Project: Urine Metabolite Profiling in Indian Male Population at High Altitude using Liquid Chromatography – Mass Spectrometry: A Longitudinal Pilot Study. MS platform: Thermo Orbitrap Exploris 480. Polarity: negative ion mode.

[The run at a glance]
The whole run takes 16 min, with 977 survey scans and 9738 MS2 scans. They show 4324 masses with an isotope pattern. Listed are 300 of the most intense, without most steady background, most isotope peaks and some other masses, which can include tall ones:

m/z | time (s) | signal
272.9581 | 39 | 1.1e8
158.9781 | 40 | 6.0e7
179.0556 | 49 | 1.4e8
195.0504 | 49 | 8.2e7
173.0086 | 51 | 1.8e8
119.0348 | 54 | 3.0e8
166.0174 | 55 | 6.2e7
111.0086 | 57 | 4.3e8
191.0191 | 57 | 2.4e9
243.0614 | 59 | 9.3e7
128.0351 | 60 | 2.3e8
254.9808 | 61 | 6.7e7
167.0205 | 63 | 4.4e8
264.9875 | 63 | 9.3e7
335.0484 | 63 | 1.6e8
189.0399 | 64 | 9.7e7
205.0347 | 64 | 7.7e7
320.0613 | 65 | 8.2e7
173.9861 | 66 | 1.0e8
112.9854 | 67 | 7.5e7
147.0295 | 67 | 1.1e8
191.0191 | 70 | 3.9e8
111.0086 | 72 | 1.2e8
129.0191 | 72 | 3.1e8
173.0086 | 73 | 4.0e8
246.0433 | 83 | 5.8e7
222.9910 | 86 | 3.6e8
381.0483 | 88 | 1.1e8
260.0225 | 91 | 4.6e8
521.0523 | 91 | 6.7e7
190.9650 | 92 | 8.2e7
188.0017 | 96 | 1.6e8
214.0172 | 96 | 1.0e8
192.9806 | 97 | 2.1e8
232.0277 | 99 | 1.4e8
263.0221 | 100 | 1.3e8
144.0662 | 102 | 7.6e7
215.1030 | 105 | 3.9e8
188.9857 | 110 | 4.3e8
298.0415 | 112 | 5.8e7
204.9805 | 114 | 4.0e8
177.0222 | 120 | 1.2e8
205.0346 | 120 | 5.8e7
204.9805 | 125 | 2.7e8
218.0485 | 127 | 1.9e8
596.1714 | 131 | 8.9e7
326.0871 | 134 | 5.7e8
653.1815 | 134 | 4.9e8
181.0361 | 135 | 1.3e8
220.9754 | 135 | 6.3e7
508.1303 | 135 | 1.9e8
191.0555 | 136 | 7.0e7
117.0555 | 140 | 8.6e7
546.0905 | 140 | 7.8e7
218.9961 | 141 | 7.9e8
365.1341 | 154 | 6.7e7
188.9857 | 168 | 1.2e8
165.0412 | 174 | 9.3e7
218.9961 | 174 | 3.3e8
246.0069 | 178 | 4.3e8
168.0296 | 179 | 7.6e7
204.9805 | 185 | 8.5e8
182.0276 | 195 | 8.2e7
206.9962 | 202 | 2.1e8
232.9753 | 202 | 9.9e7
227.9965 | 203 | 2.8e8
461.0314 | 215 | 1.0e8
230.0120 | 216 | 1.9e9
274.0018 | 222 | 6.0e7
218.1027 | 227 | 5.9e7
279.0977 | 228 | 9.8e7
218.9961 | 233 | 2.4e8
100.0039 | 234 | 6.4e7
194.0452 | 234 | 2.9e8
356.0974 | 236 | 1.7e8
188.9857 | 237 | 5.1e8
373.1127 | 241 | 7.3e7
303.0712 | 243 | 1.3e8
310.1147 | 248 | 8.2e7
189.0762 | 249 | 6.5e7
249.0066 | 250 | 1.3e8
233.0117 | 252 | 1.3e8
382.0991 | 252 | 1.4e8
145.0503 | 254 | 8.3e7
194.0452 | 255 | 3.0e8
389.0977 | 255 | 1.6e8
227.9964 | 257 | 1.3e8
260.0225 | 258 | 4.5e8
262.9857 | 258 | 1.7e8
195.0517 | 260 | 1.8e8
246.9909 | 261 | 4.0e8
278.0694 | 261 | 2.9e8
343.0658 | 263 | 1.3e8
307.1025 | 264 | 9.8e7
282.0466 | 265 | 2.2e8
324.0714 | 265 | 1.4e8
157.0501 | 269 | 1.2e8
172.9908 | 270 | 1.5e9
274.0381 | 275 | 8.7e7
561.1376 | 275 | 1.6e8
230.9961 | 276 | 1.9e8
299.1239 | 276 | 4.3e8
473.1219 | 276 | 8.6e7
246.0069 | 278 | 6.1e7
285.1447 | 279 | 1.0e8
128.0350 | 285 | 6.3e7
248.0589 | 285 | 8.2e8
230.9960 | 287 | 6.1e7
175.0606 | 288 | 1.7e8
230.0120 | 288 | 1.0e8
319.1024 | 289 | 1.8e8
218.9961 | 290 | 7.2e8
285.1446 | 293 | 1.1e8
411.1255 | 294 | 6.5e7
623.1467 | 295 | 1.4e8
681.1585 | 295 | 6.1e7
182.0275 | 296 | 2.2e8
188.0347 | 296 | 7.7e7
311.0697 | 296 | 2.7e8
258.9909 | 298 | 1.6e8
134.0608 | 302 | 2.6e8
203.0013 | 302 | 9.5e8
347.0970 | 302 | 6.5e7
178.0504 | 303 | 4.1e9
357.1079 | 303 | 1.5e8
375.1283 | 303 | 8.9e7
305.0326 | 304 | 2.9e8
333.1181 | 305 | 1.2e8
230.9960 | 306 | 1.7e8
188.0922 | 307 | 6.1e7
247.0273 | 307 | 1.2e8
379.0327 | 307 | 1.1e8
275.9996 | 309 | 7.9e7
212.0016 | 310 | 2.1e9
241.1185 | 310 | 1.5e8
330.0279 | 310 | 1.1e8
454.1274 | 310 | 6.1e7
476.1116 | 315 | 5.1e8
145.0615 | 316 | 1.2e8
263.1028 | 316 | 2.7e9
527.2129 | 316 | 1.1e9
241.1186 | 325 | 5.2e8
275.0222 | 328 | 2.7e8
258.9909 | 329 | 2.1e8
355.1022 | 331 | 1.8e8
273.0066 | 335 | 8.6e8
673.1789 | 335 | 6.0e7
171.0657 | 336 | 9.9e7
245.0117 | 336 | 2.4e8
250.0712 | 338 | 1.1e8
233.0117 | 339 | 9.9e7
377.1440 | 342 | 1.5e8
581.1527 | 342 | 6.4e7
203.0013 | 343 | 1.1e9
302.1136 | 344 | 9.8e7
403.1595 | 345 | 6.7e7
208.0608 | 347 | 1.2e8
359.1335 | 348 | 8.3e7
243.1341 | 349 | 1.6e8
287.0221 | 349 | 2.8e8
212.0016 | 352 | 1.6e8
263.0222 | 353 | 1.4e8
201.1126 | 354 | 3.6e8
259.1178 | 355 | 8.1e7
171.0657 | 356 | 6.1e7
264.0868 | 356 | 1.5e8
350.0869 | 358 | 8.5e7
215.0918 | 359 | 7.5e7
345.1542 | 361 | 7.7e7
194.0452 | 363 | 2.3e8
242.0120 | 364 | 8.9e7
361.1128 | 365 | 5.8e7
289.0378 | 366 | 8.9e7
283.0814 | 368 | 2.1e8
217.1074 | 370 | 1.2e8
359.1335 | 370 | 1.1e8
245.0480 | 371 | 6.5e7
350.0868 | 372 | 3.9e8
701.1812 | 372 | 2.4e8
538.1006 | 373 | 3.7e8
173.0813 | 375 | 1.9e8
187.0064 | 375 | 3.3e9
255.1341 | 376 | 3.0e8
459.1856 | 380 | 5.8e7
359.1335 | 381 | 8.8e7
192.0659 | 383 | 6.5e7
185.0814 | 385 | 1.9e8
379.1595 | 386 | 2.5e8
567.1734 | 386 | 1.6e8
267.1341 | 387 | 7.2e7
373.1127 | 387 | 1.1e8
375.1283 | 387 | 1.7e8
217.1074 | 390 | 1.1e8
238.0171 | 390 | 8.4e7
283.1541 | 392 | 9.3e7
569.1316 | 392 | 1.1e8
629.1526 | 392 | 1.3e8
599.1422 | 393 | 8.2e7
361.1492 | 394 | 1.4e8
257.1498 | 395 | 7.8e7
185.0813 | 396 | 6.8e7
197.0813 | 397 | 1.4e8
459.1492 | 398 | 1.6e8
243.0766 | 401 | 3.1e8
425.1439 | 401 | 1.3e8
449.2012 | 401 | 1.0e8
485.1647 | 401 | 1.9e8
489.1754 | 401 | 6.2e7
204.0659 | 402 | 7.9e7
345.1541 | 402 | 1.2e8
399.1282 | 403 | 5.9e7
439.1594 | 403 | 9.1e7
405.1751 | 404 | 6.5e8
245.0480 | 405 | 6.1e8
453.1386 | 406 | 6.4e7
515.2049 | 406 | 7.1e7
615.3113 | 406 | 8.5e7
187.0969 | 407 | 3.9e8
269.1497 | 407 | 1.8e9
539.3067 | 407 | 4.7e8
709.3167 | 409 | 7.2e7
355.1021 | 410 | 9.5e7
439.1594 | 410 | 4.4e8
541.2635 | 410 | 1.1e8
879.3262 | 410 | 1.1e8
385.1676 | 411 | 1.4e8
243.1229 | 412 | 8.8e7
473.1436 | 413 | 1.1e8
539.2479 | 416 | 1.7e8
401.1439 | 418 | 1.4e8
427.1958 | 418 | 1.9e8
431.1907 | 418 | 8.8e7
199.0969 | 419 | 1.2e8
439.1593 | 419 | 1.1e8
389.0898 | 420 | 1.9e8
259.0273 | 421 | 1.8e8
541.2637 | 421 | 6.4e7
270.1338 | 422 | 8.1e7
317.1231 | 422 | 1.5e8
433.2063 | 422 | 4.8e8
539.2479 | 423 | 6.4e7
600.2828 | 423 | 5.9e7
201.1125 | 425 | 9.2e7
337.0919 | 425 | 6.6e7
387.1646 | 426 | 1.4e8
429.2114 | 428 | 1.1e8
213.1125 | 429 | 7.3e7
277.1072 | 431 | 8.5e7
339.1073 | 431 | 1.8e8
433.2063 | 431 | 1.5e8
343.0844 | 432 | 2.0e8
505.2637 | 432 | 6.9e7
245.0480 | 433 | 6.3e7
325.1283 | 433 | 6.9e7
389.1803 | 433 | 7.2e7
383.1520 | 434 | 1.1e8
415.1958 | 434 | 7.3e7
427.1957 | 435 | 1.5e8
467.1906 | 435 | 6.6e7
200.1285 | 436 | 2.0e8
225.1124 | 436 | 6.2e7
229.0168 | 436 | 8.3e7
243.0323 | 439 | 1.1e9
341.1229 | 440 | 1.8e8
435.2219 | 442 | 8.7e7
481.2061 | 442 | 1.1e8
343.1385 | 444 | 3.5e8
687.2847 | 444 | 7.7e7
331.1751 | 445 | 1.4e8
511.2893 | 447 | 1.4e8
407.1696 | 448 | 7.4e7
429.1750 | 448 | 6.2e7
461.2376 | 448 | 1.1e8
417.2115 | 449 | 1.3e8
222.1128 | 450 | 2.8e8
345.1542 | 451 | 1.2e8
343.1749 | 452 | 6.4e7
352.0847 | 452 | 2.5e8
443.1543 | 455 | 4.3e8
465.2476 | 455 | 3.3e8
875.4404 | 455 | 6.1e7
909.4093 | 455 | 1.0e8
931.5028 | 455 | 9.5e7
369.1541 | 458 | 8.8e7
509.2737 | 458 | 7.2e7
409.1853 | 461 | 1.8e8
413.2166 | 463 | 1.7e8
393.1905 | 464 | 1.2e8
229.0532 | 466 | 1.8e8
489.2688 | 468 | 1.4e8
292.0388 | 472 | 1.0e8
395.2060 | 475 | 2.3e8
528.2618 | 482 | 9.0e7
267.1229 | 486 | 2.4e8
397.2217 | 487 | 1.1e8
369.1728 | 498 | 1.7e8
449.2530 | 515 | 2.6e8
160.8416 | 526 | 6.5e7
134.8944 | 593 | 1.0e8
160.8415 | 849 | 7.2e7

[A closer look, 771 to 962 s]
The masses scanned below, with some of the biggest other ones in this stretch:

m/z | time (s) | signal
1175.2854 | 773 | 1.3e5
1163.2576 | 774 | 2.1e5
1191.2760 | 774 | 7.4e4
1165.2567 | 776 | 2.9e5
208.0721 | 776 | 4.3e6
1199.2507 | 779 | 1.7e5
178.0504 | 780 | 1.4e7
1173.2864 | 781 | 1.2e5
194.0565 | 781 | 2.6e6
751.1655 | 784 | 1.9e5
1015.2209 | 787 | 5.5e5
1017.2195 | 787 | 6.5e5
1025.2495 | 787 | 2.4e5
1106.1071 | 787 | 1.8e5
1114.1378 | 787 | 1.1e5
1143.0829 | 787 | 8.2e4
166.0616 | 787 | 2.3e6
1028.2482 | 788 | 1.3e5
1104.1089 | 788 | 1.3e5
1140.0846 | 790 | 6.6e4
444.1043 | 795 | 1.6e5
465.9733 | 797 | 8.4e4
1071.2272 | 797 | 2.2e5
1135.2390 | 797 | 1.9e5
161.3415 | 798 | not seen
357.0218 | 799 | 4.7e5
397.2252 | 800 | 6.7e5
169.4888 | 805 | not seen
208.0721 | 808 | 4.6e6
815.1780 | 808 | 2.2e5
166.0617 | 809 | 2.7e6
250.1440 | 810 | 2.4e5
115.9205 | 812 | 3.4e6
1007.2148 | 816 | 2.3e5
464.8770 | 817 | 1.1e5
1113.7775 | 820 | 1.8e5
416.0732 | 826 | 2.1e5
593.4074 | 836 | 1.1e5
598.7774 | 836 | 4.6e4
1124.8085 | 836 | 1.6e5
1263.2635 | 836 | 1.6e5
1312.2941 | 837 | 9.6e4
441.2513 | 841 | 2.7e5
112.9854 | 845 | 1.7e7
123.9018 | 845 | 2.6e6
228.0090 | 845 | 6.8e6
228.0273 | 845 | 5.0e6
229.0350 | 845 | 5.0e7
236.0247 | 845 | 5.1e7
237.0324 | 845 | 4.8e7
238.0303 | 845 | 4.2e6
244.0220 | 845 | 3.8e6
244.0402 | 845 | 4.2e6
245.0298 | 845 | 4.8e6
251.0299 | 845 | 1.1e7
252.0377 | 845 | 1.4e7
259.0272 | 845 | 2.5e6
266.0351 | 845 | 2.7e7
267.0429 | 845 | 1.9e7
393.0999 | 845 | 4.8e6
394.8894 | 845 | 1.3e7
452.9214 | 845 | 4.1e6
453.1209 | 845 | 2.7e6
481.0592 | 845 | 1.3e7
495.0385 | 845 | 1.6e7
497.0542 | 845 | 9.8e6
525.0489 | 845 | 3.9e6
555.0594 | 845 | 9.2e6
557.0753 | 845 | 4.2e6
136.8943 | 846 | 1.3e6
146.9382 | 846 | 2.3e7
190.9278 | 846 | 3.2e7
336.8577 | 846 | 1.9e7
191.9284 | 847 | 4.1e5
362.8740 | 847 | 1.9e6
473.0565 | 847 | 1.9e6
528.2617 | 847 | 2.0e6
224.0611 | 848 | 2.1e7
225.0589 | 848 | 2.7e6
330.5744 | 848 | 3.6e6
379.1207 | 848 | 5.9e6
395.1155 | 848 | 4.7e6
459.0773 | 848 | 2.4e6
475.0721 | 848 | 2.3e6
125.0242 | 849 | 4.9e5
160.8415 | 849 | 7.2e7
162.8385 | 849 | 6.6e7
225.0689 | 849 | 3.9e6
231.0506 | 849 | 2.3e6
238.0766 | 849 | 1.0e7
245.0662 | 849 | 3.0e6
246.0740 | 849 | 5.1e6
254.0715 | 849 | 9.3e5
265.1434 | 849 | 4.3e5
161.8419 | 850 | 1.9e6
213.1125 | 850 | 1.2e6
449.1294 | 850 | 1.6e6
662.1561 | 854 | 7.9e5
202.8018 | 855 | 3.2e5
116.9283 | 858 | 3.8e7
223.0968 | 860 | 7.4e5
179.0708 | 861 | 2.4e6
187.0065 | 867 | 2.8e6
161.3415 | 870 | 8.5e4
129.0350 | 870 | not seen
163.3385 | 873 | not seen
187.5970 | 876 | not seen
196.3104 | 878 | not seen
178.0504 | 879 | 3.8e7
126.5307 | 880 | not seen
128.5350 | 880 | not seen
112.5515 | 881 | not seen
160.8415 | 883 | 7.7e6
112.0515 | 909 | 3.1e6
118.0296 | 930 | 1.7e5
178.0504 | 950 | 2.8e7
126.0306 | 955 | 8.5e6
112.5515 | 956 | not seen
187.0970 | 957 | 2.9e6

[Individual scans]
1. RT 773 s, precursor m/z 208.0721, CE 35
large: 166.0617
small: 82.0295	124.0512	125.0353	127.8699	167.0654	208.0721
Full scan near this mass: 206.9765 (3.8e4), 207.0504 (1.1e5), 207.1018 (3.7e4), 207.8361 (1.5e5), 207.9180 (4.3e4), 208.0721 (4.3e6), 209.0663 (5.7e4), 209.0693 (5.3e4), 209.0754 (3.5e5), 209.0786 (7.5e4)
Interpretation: Likely formula C9H11N3O3 ([M-H]-, ion C9H10N3O3-). Confidence 0.91.
Peaks:
82.0295 C4H4NO- (loss of C5H6N2O2)
166.0617 C7H8N3O2- (loss of C2H2O)
208.0721 precursor

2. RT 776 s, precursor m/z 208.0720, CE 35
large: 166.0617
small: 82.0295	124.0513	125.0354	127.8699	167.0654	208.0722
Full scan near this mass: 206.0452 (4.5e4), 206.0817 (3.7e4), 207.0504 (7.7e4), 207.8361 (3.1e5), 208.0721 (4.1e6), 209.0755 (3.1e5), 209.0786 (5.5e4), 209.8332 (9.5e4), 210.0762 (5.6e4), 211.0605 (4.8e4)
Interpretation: Likely formula C9H11N3O3 ([M-H]-, ion C9H10N3O3-). Confidence 0.91.
Peaks:
82.0295 C4H4NO- (loss of C5H6N2O2)
166.0617 C7H8N3O2- (loss of C2H2O)
208.0722 precursor

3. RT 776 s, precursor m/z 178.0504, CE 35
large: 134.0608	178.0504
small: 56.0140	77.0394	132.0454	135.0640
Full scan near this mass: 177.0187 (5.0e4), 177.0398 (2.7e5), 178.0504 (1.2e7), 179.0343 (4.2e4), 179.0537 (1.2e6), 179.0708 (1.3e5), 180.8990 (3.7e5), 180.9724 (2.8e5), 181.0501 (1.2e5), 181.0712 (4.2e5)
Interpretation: Composition C9H8NO3-; not identified further. Confidence 1.00.
Peaks:
134.0608 C8H8NO- (loss of CO2)
178.0504 precursor

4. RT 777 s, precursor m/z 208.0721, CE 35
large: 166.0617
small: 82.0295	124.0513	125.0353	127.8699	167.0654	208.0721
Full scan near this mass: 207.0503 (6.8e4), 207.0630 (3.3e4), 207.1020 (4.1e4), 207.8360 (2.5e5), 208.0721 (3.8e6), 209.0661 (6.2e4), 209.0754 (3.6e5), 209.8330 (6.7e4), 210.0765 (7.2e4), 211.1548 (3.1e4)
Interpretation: Likely formula C9H11N3O3 ([M-H]-, ion C9H10N3O3-). Confidence 0.91.
Peaks:
82.0295 C4H4NO- (loss of C5H6N2O2)
125.0353 C5H5N2O2- (loss of C4H5NO)
166.0617 C7H8N3O2- (loss of C2H2O)
208.0721 precursor

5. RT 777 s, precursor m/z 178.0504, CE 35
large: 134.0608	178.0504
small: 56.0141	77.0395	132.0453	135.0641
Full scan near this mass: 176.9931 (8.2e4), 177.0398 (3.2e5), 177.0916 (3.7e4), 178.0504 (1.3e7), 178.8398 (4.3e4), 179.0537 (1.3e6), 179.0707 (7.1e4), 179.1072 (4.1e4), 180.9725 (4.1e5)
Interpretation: Composition C9H8NO3-; not identified further. Confidence 1.00.
Peaks:
56.0141 C2H2NO- (loss of C7H6O2)
132.0453 C8H6NO- (loss of CH2O2)
134.0608 C8H8NO- (loss of CO2)
178.0504 precursor

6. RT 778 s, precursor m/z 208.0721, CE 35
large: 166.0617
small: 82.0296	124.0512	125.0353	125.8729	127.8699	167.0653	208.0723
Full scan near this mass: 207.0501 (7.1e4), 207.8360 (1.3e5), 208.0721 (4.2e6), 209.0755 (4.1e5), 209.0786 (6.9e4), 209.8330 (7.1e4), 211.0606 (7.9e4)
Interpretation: Likely formula C9H11N3O3 ([M-H]-, ion C9H10N3O3-). Confidence 0.91.
Peaks:
82.0296 C4H4NO- (loss of C5H6N2O2)
166.0617 C7H8N3O2- (loss of C2H2O)
208.0723 precursor

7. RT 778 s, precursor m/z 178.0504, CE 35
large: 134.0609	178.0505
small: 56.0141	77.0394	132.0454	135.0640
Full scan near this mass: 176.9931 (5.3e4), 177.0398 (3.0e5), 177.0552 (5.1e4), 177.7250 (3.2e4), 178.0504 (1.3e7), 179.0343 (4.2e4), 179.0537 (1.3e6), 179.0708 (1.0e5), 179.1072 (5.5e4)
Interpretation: Composition C9H8NO3-; not identified further. Confidence 1.00.
Peaks:
134.0609 C8H8NO- (loss of CO2)
178.0505 precursor

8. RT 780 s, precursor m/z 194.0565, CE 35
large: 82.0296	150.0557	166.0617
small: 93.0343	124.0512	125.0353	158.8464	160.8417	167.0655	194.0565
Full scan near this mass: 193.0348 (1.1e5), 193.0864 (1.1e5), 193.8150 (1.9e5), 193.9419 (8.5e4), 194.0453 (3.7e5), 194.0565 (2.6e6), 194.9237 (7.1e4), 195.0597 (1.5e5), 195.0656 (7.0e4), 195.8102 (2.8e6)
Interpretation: Likely formula C8H9N3O3 ([M-H]-, ion C8H8N3O3-). Confidence 0.88.
Peaks:
82.0296 C4H4NO- (loss of C4H4N2O2)
93.0343 C6H5O- (loss of C2H3N3O2)
124.0512 C5H6N3O- (loss of C3H2O2)
125.0353 C5H5N2O2- (loss of C3H3NO)
166.0617 C7H8N3O2- (loss of CO)
194.0565 precursor

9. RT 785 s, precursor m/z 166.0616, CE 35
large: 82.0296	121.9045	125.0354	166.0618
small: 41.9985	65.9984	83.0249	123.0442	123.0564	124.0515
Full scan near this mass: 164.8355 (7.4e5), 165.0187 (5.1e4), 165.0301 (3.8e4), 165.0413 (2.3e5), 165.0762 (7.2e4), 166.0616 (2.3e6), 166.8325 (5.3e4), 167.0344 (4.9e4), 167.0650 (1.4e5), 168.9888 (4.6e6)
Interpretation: Likely formula C7H9N3O2 ([M-H]-, ion C7H8N3O2-). Confidence 0.99.
Peaks:
41.9985 CNO- (loss of C6H8N2O)
65.9984 C3NO- (loss of C4H8N2O)
82.0296 C4H4NO- (loss of C3H4N2O)
83.0249 C3H3N2O- (loss of C4H5NO)
123.0564 C6H7N2O- (loss of HNCO)
124.0515 C5H6N3O- (loss of C2H2O)
125.0354 C5H5N2O2- (loss of C2H3N)
166.0618 precursor
Ranked candidates for C7H9N3O2 [M-H]-:
CC(=O)c1c(N)nc(C)[nH]c1=O (in silico) 14%
5-ethanimidoyl-4-hydroxy-2-methyl-1H-pyrimidin-6-one, CC(=N)c1c(O)nc(C)[nH]c1=O 9%
none of these 77%

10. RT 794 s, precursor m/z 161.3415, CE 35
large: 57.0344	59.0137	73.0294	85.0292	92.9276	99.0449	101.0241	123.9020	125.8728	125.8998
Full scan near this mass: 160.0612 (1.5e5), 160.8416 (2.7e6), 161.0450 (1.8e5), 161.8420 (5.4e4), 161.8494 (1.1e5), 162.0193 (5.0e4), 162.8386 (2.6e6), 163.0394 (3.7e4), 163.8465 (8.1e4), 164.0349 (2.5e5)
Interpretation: Unknown.

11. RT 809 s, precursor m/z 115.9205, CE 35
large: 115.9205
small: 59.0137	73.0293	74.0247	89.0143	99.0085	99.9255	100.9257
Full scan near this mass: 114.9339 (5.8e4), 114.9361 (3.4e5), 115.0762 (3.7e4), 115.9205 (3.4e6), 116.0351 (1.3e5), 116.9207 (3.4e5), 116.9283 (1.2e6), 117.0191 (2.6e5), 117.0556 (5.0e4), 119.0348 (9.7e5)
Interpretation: Unassigned.

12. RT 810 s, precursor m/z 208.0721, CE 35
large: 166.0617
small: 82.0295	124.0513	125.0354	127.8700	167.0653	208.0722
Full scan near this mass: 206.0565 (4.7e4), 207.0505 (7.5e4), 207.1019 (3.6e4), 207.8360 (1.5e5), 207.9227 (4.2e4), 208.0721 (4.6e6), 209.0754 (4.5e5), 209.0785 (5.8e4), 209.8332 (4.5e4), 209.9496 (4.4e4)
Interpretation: Likely formula C9H11N3O3 ([M-H]-, ion C9H10N3O3-). Confidence 0.91.
Peaks:
82.0295 C4H4NO- (loss of C5H6N2O2)
166.0617 C7H8N3O2- (loss of C2H2O)
208.0722 precursor

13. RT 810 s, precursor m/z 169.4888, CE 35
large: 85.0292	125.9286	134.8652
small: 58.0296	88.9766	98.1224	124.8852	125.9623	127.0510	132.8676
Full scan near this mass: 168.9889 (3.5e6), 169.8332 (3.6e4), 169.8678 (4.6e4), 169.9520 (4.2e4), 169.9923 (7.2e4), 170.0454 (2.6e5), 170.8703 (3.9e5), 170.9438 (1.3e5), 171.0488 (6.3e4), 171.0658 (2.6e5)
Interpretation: Unassigned.

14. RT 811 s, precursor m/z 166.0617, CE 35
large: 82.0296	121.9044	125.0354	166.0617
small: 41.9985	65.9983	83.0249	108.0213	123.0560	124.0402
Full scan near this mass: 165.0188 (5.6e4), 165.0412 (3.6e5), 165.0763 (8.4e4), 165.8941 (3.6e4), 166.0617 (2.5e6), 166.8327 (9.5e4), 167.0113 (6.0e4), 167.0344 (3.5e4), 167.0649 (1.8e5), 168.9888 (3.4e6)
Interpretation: Composition C7H8N3O2-; not identified further. Confidence 1.00.
Peaks:
41.9985 CNO- (loss of C6H8N2O)
65.9983 C3NO- (loss of C4H8N2O)
82.0296 C4H4NO- (loss of C3H4N2O)
83.0249 C3H3N2O- (loss of C4H5NO)
123.0560 C6H7N2O- (loss of HNCO)
124.0402 C6H6NO2- (loss of CH2N2)
125.0354 C5H5N2O2- (loss of C2H3N)
166.0617 precursor

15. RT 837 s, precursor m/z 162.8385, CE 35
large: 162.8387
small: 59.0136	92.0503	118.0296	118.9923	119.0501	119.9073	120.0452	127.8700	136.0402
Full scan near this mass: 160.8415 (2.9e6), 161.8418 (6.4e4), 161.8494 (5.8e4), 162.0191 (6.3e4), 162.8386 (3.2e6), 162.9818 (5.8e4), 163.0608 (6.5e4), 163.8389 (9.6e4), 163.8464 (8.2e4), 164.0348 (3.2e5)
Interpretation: No confident match or formula.

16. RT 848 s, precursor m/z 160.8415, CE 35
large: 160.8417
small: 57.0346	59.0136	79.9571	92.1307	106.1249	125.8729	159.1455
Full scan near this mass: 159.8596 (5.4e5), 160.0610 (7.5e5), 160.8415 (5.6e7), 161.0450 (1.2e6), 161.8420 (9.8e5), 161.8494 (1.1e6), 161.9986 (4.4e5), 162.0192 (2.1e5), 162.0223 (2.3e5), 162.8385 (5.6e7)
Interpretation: No confident match or formula.

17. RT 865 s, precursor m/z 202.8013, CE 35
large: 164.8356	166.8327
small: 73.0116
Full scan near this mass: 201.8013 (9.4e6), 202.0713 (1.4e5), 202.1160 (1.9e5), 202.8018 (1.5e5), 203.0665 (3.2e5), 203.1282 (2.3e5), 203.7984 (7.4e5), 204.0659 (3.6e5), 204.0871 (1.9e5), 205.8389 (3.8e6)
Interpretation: Likely inorganic or metal-containing ion. Confidence 0.80. The spectrum may be mixed.

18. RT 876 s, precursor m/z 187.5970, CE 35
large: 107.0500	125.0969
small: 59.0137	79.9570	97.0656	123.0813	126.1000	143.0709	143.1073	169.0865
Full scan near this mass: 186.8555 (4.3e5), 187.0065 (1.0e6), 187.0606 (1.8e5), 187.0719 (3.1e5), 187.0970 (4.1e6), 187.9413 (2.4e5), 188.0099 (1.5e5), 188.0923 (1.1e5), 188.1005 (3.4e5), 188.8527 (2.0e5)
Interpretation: Unassigned.

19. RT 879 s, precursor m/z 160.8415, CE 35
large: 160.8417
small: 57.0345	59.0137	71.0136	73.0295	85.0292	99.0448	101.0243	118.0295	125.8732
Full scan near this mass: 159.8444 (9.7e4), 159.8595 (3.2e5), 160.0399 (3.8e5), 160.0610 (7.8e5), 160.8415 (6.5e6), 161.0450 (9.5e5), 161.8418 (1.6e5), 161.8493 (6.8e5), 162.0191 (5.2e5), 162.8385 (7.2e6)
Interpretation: Unassigned.

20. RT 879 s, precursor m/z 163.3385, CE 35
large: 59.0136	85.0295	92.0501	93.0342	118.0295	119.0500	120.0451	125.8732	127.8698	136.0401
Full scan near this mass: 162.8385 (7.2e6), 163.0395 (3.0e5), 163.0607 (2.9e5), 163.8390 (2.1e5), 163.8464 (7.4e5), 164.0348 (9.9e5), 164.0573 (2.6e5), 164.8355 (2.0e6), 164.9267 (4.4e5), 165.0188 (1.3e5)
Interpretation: No annotation.

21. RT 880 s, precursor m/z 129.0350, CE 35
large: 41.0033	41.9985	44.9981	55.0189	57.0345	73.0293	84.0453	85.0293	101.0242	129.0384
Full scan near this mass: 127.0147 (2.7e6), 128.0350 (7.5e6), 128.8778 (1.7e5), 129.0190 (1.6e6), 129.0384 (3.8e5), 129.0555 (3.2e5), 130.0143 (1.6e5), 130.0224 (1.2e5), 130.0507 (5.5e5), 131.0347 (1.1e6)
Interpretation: No annotation.

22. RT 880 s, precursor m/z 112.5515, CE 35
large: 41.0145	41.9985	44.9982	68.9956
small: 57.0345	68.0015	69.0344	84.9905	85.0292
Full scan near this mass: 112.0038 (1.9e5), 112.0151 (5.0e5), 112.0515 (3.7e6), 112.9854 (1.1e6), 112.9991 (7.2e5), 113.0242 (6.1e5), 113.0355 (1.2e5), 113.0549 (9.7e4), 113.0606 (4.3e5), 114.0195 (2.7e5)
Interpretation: No annotation.

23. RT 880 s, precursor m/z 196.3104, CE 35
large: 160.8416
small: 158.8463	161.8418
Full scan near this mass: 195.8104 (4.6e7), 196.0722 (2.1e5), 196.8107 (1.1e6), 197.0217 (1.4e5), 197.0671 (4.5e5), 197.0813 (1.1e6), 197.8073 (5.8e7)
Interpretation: Likely inorganic or metal-containing ion. Confidence 0.80.

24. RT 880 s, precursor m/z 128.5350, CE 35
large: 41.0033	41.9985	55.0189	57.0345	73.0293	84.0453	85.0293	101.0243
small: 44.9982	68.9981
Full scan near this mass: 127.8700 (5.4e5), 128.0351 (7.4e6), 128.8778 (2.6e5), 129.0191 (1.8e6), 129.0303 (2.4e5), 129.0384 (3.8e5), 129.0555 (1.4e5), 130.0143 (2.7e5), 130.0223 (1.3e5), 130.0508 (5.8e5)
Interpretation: Unknown.

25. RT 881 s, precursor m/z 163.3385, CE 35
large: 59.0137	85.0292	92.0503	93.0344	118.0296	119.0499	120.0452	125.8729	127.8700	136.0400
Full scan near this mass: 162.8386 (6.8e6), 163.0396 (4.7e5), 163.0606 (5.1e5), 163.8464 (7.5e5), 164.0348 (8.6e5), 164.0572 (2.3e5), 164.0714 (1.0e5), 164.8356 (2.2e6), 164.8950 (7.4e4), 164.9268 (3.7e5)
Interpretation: No confident match or formula.

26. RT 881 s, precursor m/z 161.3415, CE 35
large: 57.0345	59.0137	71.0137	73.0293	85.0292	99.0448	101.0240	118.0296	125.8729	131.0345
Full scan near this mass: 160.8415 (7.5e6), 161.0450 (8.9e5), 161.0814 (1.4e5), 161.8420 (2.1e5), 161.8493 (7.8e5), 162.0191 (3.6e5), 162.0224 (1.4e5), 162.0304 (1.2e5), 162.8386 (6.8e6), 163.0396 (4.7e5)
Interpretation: No annotation.

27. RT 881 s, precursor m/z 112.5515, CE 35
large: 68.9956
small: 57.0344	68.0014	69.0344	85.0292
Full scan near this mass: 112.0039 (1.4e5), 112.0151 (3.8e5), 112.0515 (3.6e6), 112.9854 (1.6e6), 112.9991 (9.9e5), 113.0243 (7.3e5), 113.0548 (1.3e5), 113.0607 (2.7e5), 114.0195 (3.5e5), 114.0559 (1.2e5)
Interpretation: No confident match or formula.

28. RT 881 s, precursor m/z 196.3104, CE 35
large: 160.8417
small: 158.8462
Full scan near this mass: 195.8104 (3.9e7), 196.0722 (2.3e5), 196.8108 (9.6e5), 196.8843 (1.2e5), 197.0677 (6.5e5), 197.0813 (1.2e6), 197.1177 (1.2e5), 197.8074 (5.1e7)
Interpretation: Likely inorganic or metal-containing ion. Confidence 0.80.

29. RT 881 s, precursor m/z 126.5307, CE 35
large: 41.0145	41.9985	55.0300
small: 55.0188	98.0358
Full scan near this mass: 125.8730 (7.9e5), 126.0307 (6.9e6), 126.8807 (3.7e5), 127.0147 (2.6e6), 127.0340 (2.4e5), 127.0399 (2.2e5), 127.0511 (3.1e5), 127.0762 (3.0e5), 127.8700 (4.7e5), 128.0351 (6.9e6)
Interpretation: No confident match or formula.

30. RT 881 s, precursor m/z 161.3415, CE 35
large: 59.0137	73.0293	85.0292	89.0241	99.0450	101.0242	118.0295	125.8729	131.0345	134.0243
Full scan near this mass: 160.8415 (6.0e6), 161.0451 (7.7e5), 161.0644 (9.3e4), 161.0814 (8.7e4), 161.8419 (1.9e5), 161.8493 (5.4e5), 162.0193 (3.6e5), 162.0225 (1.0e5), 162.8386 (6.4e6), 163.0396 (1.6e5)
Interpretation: Not annotated.

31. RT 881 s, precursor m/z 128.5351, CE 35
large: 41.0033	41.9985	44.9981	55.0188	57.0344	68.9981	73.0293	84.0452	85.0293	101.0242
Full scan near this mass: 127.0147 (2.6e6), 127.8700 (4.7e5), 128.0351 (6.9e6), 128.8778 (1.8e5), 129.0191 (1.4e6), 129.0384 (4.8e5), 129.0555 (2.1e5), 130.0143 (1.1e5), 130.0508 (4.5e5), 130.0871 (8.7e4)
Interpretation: Unknown.

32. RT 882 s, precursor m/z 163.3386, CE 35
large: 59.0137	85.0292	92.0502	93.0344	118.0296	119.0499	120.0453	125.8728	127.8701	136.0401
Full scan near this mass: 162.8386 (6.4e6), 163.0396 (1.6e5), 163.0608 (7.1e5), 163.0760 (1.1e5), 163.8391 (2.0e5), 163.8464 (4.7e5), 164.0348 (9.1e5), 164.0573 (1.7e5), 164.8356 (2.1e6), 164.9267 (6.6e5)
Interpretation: Not annotated.

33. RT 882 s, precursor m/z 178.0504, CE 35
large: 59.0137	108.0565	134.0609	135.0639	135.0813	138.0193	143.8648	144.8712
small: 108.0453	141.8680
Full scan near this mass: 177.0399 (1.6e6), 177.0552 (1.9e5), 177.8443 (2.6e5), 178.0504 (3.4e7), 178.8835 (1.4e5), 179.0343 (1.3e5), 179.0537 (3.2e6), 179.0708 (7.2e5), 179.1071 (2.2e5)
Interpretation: Best ion formula, uncertain: C9H8NO3-. Some main peaks are unassigned, so the spectrum may be mixed.

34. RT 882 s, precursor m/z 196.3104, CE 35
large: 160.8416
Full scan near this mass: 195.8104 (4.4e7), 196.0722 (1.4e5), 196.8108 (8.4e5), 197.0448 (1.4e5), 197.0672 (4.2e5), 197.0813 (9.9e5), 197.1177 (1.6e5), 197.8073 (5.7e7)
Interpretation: Likely inorganic or metal-containing ion. Confidence 0.80.

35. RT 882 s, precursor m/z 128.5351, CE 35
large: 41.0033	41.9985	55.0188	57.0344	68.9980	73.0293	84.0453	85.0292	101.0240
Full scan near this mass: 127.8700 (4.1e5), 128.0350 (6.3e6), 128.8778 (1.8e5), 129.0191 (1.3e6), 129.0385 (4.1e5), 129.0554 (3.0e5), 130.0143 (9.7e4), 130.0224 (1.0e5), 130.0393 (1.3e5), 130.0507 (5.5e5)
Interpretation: Not annotated.

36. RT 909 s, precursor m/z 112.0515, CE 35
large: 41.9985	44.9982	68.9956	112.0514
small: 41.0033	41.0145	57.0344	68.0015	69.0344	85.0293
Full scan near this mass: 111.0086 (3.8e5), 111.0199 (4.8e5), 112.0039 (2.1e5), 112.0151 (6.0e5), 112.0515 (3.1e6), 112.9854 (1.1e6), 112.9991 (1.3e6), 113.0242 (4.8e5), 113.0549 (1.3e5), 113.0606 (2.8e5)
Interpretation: Likely formula C4H7N3O ([M-H]-, ion C4H6N3O-).

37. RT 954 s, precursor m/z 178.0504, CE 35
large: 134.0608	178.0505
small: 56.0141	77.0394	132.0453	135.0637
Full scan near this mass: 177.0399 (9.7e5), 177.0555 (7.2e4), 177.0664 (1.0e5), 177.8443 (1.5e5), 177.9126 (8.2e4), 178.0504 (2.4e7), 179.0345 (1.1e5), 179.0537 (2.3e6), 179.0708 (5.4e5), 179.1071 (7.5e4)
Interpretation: Composition C9H8NO3-; not identified further. Confidence 1.00.
Peaks:
77.0394 C6H5- (loss of C3H3NO3)
132.0453 C8H6NO- (loss of CH2O2)
134.0608 C8H8NO- (loss of CO2)
178.0505 precursor

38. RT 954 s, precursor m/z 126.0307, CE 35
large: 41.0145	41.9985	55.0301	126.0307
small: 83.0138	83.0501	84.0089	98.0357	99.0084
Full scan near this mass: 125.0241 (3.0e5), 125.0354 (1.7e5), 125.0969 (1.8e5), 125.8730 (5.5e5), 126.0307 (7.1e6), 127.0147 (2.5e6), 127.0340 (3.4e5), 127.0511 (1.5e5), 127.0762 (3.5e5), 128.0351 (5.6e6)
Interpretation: Likely formula C4H5N3O2 ([M-H]-, ion C4H4N3O2-). Confidence 0.99.
Peaks:
41.9985 CNO- (loss of C3H4N2O)
55.0301 C2H3N2- (loss of C2HNO2)
98.0357 C3H4N3O- (loss of CO)
126.0307 precursor
Ranked candidates for C4H5N3O2 [M-H]-:
2-amino-1-methylimidazole-4,5-dione, CN1C(=N)NC(=O)C1=O 12%
2-amino-1,4-dihydropyrimidine-5,6-dione, NC1=NCC(=O)C(=O)N1 3%
none of these 85%

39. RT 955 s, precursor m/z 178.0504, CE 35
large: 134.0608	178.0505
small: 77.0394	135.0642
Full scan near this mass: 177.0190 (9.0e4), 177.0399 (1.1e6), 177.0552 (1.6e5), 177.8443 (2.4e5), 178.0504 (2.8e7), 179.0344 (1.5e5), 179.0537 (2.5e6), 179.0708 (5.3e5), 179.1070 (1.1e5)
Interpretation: Composition C9H8NO3-; not identified further. Confidence 1.00.
Peaks:
77.0394 C6H5- (loss of C3H3NO3)
134.0608 C8H8NO- (loss of CO2)
178.0505 precursor

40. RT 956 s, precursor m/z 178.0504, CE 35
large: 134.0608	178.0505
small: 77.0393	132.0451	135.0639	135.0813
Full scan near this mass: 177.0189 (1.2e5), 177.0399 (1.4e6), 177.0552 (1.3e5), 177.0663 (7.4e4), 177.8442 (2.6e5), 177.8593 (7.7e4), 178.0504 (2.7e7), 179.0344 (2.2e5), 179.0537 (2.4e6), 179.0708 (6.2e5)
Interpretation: Composition C9H8NO3-; not identified further. Confidence 1.00.
Peaks:
134.0608 C8H8NO- (loss of CO2)
178.0505 precursor

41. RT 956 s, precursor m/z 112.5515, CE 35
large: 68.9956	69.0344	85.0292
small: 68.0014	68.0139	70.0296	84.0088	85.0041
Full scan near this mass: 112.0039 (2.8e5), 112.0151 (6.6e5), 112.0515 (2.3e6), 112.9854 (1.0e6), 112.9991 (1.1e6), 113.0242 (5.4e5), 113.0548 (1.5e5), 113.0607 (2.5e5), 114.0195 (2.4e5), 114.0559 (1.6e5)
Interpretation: No annotation.

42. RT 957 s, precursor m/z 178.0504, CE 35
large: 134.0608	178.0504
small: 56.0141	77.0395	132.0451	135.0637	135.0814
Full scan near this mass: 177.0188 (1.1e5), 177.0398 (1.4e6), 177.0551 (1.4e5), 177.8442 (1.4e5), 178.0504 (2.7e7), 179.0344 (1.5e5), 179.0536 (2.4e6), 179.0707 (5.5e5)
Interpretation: Composition C9H8NO3-; not identified further. Confidence 1.00.
Peaks:
56.0141 C2H2NO- (loss of C7H6O2)
134.0608 C8H8NO- (loss of CO2)
178.0504 precursor

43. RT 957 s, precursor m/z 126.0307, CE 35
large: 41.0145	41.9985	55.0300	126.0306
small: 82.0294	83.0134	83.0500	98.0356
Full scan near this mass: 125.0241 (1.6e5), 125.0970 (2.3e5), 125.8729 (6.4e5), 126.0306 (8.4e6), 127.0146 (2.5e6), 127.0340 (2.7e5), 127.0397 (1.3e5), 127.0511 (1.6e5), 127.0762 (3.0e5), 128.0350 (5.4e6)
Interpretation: Likely formula C4H5N3O2 ([M-H]-, ion C4H4N3O2-). Confidence 0.99.
Peaks:
41.9985 CNO- (loss of C3H4N2O)
55.0300 C2H3N2- (loss of C2HNO2)
98.0356 C3H4N3O- (loss of CO)
126.0306 precursor
Ranked candidates for C4H5N3O2 [M-H]-:
2-amino-1-methylimidazole-4,5-dione, CN1C(=N)NC(=O)C1=O 12%
2-amino-1,4-dihydropyrimidine-5,6-dione, NC1=NCC(=O)C(=O)N1 3%
none of these 85%

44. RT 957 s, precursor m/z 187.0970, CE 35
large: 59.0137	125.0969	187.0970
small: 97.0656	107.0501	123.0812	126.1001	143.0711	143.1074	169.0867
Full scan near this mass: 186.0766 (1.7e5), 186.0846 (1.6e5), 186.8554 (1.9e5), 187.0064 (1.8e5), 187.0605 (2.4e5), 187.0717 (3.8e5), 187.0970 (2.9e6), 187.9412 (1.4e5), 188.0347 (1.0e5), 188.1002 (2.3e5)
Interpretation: Likely formula C9H16O4 ([M-H]-, ion C9H15O4-). Confidence 0.85.
Peaks:
59.0137 C2H3O2- (loss of C7H12O2)
97.0656 C6H9O- (loss of C3H6O3)
107.0501 C7H7O-
125.0969 C8H13O- (loss of CH2O3)
169.0867 C9H13O3- (loss of H2O)
187.0970 precursor
Ranked candidates for C9H16O4 [M-H]-:
Azelaic acid, O=C(O)CCCCCCCC(=O)O 32%
Aspinonene, CC(O)C=CC(O)(CO)C1OC1C 4%
none of these 64%

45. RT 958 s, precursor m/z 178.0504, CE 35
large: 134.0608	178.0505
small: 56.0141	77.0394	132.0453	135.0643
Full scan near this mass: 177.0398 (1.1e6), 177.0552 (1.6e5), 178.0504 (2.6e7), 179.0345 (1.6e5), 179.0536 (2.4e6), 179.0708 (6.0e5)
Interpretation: Composition C9H8NO3-; not identified further. Confidence 1.00.
Peaks:
56.0141 C2H2NO- (loss of C7H6O2)
134.0608 C8H8NO- (loss of CO2)
178.0505 precursor

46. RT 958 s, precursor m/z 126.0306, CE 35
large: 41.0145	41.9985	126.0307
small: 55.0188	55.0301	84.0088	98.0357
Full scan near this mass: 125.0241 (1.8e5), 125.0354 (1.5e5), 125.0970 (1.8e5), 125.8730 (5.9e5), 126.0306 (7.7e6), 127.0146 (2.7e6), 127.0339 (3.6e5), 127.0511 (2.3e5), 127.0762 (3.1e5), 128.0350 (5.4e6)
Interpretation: Likely formula C4H5N3O2 ([M-H]-, ion C4H4N3O2-). Confidence 0.99.
Peaks:
41.9985 CNO- (loss of C3H4N2O)
55.0301 C2H3N2- (loss of C2HNO2)
98.0357 C3H4N3O- (loss of CO)
126.0307 precursor
Ranked candidates for C4H5N3O2 [M-H]-:
2-amino-1-methylimidazole-4,5-dione, CN1C(=N)NC(=O)C1=O 12%
2-amino-1,4-dihydropyrimidine-5,6-dione, NC1=NCC(=O)C(=O)N1 3%
none of these 85%

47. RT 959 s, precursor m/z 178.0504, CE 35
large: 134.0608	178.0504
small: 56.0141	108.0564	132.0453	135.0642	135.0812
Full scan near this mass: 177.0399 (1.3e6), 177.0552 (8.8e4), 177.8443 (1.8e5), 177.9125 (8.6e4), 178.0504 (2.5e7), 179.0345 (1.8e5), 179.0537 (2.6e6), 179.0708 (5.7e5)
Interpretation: Composition C9H8NO3-; not identified further. Confidence 1.00.
Peaks:
56.0141 C2H2NO- (loss of C7H6O2)
134.0608 C8H8NO- (loss of CO2)
178.0504 precursor

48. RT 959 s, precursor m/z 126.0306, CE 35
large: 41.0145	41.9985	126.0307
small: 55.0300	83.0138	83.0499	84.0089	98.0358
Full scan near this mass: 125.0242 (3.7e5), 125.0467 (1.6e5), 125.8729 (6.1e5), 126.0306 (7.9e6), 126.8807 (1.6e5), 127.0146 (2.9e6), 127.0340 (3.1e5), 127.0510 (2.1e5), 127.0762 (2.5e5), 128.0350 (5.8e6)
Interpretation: Likely formula C4H5N3O2 ([M-H]-, ion C4H4N3O2-). Confidence 0.99.
Peaks:
41.9985 CNO- (loss of C3H4N2O)
55.0300 C2H3N2- (loss of C2HNO2)
98.0358 C3H4N3O- (loss of CO)
126.0307 precursor
Ranked candidates for C4H5N3O2 [M-H]-:
2-amino-1-methylimidazole-4,5-dione, CN1C(=N)NC(=O)C1=O 12%
2-amino-1,4-dihydropyrimidine-5,6-dione, NC1=NCC(=O)C(=O)N1 3%
none of these 85%

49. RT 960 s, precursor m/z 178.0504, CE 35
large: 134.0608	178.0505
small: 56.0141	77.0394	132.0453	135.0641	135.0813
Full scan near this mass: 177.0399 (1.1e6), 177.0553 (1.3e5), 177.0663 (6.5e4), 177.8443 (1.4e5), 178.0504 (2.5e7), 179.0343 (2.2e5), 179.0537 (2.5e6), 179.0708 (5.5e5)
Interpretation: Composition C9H8NO3-; not identified further. Confidence 1.00.
Peaks:
56.0141 C2H2NO- (loss of C7H6O2)
134.0608 C8H8NO- (loss of CO2)
178.0505 precursor

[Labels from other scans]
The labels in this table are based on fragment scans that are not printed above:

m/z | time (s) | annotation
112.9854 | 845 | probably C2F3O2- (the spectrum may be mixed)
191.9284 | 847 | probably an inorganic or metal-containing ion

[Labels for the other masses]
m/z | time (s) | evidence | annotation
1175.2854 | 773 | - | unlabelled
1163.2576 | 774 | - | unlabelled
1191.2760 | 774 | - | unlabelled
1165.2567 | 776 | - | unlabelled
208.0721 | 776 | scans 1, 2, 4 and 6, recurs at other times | probably C9H11N3O3 [M-H]- (perhaps background, or a peak's tail)
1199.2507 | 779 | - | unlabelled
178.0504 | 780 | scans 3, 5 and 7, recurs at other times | C9H8NO3- (perhaps background, or a peak's tail)
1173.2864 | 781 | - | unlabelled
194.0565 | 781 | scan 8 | probably C8H9N3O3 [M-H]-
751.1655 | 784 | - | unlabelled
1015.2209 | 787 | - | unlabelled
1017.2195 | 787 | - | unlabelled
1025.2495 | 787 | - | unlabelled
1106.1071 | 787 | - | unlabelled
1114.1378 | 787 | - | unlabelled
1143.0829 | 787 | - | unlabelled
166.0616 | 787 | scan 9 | probably C7H9N3O2 [M-H]-
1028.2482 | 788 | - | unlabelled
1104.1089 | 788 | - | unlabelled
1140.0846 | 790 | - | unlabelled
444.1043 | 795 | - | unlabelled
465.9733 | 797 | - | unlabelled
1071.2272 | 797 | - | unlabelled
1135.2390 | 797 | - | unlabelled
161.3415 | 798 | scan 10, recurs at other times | unlabelled (perhaps background, or a peak's tail)
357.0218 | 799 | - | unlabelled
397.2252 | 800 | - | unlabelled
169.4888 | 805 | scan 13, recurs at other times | unlabelled (perhaps background, or a peak's tail)
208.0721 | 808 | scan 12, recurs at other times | probably C9H11N3O3 [M-H]- (perhaps background, or a peak's tail)
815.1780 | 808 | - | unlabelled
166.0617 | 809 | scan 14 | C7H8N3O2-
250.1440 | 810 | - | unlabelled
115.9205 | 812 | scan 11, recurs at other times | unlabelled (perhaps background, or a peak's tail)
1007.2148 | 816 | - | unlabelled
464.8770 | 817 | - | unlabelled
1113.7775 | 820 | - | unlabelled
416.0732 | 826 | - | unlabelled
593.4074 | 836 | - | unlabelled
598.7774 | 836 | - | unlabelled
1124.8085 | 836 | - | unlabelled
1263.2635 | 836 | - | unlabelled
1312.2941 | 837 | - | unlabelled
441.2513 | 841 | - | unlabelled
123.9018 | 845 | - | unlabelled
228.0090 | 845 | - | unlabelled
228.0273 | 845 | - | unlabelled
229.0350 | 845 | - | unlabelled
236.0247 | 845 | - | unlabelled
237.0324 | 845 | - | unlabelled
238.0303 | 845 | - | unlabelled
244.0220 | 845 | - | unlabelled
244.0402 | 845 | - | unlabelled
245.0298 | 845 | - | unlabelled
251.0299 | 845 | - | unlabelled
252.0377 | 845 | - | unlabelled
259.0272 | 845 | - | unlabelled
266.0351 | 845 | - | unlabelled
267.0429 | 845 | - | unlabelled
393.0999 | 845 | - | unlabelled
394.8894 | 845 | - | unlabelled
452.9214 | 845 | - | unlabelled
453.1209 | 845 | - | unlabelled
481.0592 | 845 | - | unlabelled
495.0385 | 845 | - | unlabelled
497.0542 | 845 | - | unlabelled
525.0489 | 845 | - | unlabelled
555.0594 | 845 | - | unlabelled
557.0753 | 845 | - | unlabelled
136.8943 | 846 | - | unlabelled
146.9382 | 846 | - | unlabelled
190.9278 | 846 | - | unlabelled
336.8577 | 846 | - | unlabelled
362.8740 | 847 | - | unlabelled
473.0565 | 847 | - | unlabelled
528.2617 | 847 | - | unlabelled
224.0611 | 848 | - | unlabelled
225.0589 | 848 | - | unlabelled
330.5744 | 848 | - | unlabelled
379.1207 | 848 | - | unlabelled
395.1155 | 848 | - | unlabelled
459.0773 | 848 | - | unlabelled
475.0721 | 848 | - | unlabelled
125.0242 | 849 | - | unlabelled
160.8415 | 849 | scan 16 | unlabelled
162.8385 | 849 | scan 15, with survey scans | probably an isotope peak of 160.8415
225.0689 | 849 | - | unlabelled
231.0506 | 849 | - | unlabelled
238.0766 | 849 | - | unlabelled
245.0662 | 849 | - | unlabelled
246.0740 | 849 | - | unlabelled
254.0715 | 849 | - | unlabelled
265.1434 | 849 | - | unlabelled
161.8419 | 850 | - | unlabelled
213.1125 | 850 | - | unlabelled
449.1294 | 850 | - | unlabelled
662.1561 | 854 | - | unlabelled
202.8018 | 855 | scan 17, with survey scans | probably an isotope peak of 200.8047
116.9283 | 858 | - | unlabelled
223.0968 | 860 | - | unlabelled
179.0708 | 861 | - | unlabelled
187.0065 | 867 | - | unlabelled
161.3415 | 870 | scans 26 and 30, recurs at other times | unlabelled (perhaps background, or a peak's tail)
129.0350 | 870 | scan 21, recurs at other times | unlabelled (perhaps background, or a peak's tail)
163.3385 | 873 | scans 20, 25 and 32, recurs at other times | unlabelled (perhaps background, or a peak's tail)
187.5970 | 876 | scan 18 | unlabelled
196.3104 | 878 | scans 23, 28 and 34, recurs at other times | probably an inorganic or metal-containing ion (not in the survey scan, so doubtful) (perhaps background, or a peak's tail)
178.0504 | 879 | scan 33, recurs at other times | tentatively C9H8NO3- (the spectrum may be mixed) (perhaps background, or a peak's tail)
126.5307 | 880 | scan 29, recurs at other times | unlabelled (perhaps background, or a peak's tail)
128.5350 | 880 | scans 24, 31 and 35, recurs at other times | unlabelled (perhaps background, or a peak's tail)
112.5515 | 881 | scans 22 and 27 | unlabelled
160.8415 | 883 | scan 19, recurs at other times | unlabelled (perhaps background, or a peak's tail)
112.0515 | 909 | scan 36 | probably C4H7N3O [M-H]-
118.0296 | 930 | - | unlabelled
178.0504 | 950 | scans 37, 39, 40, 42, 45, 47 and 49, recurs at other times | C9H8NO3- (perhaps background, or a peak's tail)
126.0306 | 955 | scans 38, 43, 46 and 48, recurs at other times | probably C4H5N3O2 [M-H]- (perhaps background, or a peak's tail)
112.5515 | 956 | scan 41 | unlabelled
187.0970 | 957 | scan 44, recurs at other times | probably C9H16O4 [M-H]- (perhaps background, or a peak's tail)